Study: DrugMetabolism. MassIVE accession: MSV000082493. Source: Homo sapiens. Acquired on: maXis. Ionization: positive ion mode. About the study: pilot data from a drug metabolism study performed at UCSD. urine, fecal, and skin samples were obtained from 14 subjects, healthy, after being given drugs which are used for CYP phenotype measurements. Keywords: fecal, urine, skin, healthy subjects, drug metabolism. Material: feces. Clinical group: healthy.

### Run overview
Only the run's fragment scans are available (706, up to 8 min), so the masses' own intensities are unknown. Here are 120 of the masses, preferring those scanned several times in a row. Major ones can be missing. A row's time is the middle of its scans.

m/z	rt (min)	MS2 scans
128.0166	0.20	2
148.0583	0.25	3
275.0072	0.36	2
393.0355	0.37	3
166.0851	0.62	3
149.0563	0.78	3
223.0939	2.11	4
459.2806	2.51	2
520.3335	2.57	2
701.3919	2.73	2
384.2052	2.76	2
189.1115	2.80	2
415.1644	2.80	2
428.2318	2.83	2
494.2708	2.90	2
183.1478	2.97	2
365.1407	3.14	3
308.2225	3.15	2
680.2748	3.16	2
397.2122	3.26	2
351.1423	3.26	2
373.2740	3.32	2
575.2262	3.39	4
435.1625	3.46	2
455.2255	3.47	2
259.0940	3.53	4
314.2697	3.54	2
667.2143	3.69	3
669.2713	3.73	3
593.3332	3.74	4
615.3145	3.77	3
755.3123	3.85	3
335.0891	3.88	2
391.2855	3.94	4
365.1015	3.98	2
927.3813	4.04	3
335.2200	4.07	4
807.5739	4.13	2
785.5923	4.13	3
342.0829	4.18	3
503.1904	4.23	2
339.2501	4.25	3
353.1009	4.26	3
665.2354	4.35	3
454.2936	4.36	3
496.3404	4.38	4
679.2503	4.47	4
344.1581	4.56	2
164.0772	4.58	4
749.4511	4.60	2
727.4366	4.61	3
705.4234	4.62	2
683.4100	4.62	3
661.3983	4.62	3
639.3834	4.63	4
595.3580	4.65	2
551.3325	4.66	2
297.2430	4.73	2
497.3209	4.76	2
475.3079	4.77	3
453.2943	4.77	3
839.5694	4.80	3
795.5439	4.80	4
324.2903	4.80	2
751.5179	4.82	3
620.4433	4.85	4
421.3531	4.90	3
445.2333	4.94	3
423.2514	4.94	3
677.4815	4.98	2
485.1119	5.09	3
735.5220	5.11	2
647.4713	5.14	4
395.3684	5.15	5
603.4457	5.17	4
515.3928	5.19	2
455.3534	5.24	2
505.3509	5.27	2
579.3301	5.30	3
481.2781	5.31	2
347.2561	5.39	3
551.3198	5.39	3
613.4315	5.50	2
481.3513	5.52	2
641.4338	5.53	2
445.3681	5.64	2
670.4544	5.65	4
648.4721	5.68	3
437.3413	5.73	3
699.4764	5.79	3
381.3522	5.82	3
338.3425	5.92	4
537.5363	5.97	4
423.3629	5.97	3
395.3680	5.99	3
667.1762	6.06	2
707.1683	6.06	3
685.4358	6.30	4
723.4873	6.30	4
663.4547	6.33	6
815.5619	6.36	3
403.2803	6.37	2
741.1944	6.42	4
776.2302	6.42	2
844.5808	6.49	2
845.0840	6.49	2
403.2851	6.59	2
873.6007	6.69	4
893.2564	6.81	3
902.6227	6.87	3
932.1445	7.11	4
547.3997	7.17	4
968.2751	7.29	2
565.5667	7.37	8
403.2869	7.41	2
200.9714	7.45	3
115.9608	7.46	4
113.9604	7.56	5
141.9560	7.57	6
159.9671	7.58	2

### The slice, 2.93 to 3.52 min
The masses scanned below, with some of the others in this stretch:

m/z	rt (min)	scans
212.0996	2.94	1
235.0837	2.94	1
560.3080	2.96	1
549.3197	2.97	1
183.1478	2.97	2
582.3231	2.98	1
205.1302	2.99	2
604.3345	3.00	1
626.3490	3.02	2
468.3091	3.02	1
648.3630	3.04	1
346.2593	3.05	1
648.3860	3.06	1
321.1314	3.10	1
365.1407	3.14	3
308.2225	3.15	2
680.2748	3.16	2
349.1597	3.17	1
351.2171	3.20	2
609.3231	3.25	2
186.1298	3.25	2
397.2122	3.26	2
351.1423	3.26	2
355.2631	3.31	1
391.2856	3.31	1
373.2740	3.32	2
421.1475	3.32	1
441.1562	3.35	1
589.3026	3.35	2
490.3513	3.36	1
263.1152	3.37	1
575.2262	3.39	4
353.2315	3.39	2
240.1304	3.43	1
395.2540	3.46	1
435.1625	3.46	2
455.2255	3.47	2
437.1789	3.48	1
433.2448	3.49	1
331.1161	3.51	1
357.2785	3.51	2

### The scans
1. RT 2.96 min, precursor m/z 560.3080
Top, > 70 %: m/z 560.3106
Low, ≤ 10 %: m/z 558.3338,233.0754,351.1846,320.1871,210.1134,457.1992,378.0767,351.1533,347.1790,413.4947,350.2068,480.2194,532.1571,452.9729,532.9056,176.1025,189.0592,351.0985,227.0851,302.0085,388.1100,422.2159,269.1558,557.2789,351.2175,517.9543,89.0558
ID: Tentative composition C27H46NO11+. A better scan would help confirm this.

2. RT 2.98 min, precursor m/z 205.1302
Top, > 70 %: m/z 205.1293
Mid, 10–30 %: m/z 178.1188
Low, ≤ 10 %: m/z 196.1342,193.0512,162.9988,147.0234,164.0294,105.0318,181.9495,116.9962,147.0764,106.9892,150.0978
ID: Composition C10H18N2NaO+; not identified further. A better scan would help confirm this.

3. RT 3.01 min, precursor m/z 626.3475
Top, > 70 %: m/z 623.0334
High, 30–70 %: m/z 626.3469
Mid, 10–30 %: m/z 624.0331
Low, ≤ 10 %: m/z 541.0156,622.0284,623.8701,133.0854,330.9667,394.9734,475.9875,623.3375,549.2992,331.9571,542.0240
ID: Tentative composition C32H52NO11+. A better scan would help confirm this. Some main peaks are unassigned, so the spectrum may be mixed.

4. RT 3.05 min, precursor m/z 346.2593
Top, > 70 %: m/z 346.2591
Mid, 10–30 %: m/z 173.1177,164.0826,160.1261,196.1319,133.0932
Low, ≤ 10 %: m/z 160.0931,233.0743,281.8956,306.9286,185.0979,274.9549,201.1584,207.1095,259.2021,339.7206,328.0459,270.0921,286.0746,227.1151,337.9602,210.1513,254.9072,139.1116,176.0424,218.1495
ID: Composition C18H36NO5+; not identified further. A better scan would help confirm this.

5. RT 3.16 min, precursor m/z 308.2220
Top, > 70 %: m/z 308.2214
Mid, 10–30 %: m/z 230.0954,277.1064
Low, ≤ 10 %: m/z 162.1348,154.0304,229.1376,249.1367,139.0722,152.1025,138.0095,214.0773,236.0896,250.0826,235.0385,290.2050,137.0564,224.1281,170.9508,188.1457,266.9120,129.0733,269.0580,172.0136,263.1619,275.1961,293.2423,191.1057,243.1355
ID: Tentative composition C18H30NO3+. A better scan would help confirm this.

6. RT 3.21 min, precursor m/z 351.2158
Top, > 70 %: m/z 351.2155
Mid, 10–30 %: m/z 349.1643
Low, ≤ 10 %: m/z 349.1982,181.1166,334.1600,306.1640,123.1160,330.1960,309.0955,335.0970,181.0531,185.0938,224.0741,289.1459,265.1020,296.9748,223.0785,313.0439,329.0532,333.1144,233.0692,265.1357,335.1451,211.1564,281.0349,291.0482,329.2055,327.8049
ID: Tentative composition C18H32NaO5+. A better scan would help confirm this.

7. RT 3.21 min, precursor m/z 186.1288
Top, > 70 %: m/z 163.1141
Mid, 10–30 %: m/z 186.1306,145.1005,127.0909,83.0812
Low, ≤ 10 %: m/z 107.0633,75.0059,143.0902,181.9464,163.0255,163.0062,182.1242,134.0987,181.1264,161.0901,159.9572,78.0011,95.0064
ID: Not annotated.

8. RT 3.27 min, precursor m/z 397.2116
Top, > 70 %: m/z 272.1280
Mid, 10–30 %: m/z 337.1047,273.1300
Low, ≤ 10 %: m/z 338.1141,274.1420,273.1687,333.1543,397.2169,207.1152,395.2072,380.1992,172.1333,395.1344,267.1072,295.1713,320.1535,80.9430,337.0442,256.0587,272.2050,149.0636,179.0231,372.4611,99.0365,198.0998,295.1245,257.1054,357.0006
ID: Tentative composition C23H29N2O4+.
Annotated peaks: 274.1420 = C16H20NO3+ | 272.1280 = C16H18NO3+ | 207.1152 = C16H15+ | 172.1333 = C9H18NO2+

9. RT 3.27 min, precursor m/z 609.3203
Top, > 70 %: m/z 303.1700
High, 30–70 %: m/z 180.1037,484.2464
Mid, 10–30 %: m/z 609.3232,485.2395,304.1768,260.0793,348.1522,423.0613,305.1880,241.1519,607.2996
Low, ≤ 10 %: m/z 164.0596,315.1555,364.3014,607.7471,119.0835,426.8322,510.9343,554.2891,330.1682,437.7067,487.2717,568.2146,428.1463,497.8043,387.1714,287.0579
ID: Tentative composition C33H43N4O7+. What was isolated is the M+2 isotope of that ion.

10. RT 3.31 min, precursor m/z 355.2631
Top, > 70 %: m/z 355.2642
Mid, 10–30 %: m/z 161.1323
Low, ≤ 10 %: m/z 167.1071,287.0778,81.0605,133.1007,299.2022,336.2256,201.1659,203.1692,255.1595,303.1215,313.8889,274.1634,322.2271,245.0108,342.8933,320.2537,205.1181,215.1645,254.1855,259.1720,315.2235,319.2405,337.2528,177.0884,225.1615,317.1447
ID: Tentative composition C24H35O2+.

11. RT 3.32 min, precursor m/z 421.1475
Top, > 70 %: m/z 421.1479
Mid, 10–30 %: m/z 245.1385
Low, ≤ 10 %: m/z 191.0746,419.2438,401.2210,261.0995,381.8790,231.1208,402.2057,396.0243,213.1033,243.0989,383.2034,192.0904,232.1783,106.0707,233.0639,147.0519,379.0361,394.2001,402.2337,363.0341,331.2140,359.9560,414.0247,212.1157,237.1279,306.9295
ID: Composition C19H26NaO9+; not identified further. This ion alone may not settle the call.

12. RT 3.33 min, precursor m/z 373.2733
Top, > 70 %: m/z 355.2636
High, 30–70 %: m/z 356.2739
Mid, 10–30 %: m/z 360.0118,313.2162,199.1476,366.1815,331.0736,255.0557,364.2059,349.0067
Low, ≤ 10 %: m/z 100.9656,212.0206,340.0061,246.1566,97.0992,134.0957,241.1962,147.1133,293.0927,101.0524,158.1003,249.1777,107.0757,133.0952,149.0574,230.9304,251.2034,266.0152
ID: Tentative composition C24H37O3+.
Annotated peaks: 355.2636 = C24H35O2+ | 313.2162 = C21H29O2+ | 241.1962 = C18H25+ | 199.1476 = C15H19+ | 149.0574 = C9H9O2+ | 97.0992 = C7H13+

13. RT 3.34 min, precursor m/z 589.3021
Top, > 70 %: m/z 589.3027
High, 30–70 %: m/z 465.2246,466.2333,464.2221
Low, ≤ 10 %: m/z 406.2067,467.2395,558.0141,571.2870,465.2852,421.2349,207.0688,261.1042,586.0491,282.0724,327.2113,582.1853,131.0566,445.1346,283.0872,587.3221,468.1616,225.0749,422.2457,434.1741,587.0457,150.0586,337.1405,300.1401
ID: Tentative composition C33H41N4O6+. Class: Tetrapyrroles and derivatives.
Candidates for C33H40N4O6 [M+H]+, with the chance of each: C=CC1=C(C)C(CC2=NC(=Cc3[nH]c(CC4NC(=O)C(C)=C4CC)c(C)c3CCC(=O)O)C(CCC(=O)O)=C2C)NC1=O (35%) | CCC1=C(C)C(C=c2[nH]c(=Cc3[nH]c(CC4NC(=O)C(C)=C4CC)c(C)c3CCC(=O)O)c(CCC(=O)O)c2C)=NC1=O (4%) | none of these (61%)
Annotated peaks: 589.3027 = precursor | 571.2870 = C33H39N4O5+ | 465.2246 = C28H33O6+ | 464.2221 = C31H30NO3+ | 445.1346 = C25H21N2O6+ | 327.2113 = C25H27+ | 283.0872 = C19H11N2O+ | 261.1042 = C10H17N2O6+

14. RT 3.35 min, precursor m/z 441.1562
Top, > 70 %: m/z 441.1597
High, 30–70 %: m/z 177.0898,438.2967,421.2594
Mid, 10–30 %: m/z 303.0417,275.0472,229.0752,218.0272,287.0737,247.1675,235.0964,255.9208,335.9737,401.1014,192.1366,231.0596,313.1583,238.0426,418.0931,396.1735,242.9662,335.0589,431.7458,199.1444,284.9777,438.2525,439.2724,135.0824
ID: Tentative composition C22H26NaO8+. A better scan would help confirm this.

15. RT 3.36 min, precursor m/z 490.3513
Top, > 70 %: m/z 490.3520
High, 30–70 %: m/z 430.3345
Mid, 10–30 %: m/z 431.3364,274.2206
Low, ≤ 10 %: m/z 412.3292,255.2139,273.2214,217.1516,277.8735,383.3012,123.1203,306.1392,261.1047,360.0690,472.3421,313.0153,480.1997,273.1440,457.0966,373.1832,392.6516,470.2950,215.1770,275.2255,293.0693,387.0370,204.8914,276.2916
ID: Tentative composition C29H48NO5+.

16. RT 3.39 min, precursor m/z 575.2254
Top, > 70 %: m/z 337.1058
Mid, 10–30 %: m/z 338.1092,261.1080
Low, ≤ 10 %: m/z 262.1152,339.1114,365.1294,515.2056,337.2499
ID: Tentative composition C31H36NaO9+.
Annotated peaks: 261.1080 = C13H18NaO4+

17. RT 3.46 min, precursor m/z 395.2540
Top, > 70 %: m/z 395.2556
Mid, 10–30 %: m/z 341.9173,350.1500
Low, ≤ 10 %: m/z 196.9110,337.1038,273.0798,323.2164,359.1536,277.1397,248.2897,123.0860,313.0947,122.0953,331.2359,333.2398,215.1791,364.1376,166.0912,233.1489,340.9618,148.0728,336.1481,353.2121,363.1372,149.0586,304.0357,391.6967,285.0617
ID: Composition C24H36NaO3+; not identified further. This ion alone may not settle the call.

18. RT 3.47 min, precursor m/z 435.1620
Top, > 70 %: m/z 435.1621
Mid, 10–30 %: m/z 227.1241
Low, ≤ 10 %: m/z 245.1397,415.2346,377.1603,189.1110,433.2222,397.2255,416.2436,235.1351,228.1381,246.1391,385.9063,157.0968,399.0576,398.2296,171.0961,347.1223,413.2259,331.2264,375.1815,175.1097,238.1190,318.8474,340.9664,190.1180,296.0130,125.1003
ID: Tentative composition C20H28NaO9+. A better scan would help confirm this.
Annotated peaks: 435.1621 = precursor | 377.1603 = C20H25O7+ | 245.1397 = C12H21O5+ | 227.1241 = C10H20NaO4+ | 189.1110 = C9H17O4+

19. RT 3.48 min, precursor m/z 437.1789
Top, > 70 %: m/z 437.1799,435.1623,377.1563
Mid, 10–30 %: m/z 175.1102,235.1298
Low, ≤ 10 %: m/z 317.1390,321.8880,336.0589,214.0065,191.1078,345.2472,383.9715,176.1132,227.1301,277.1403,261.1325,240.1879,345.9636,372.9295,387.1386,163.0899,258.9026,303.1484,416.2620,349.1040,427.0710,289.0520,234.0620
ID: Ion C20H30NaO9+, likely [M+Na]+ of C20H30O9; structure open. A better scan would help confirm this.
Annotated peaks: 437.1799 = precursor | 377.1563 = C18H26NaO7+ | 317.1390 = C18H21O5+ | 191.1078 = C12H15O2+

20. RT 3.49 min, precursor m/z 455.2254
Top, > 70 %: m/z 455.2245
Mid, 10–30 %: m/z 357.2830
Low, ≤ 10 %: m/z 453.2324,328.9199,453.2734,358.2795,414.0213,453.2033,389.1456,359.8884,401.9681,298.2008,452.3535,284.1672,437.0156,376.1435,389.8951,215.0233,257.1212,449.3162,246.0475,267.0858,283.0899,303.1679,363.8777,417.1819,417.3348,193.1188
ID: Tentative composition C21H36NaO9+. This ion alone may not settle the call.

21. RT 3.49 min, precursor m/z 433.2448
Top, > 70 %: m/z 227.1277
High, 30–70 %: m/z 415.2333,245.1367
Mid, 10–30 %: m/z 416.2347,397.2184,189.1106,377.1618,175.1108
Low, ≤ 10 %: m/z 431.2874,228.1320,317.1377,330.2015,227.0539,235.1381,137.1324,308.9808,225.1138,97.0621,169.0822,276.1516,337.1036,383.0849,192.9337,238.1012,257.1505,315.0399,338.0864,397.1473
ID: Tentative composition C21H37O9+.
Annotated peaks: 415.2333 = C21H35O8+ | 397.2184 = C21H33O7+ | 317.1377 = C18H21O5+ | 245.1367 = C12H21O5+ | 227.1277 = C12H19O4+ | 227.0539 = C10H11O6+ | 189.1106 = C9H17O4+ | 175.1108 = C12H15O+ | 137.1324 = C10H17+

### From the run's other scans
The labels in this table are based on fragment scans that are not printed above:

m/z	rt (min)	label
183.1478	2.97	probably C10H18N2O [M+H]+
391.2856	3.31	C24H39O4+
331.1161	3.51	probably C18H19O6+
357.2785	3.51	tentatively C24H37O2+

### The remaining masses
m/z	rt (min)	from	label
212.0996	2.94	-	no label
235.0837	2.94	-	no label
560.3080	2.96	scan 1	tentatively C27H46NO11+, in a PEG-type series, so probably a contaminant
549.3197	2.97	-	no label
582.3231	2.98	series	likely an ethoxylated polymer, in a series 44.026 Da apart in neutral mass
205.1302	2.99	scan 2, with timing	probably [M+Na]+ of the molecule that gives 183.1478 (C10H18N2O)
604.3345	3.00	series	likely an ethoxylated polymer, in a series 44.026 Da apart in neutral mass
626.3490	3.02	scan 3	tentatively C32H52NO11+ (the spectrum may be mixed), in a PEG-type series, so probably a contaminant
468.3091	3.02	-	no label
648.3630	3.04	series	likely an ethoxylated polymer, in a series 44.026 Da apart in neutral mass
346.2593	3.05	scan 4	probably C18H36NO5+
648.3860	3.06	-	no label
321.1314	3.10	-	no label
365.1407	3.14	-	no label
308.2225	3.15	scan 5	tentatively C18H30NO3+
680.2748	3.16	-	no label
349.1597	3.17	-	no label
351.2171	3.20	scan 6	tentatively C18H32NaO5+
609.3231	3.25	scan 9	perhaps an isotope peak of C33H43N4O7+
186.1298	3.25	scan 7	no label
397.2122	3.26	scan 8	tentatively C23H29N2O4+
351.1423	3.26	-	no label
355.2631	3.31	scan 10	tentatively C24H35O2+
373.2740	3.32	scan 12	tentatively C24H37O3+
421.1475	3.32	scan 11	probably C19H26NaO9+
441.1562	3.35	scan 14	tentatively C22H26NaO8+
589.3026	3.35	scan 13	tentatively C33H41N4O6+
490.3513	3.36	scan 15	tentatively C29H48NO5+
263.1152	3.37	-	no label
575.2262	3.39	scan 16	tentatively C31H36NaO9+
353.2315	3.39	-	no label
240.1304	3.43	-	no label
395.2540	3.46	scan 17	probably C24H36NaO3+
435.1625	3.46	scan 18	tentatively C20H28NaO9+
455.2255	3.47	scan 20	tentatively C21H36NaO9+
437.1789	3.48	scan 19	probably C20H30O9 [M+Na]+
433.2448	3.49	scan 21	tentatively C21H37O9+

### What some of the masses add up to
- At 2.97 min, 2 masses probably come from one molecule, C10H18N2O: 183.1478 [M+H]+ and 205.1302 [M+Na]+.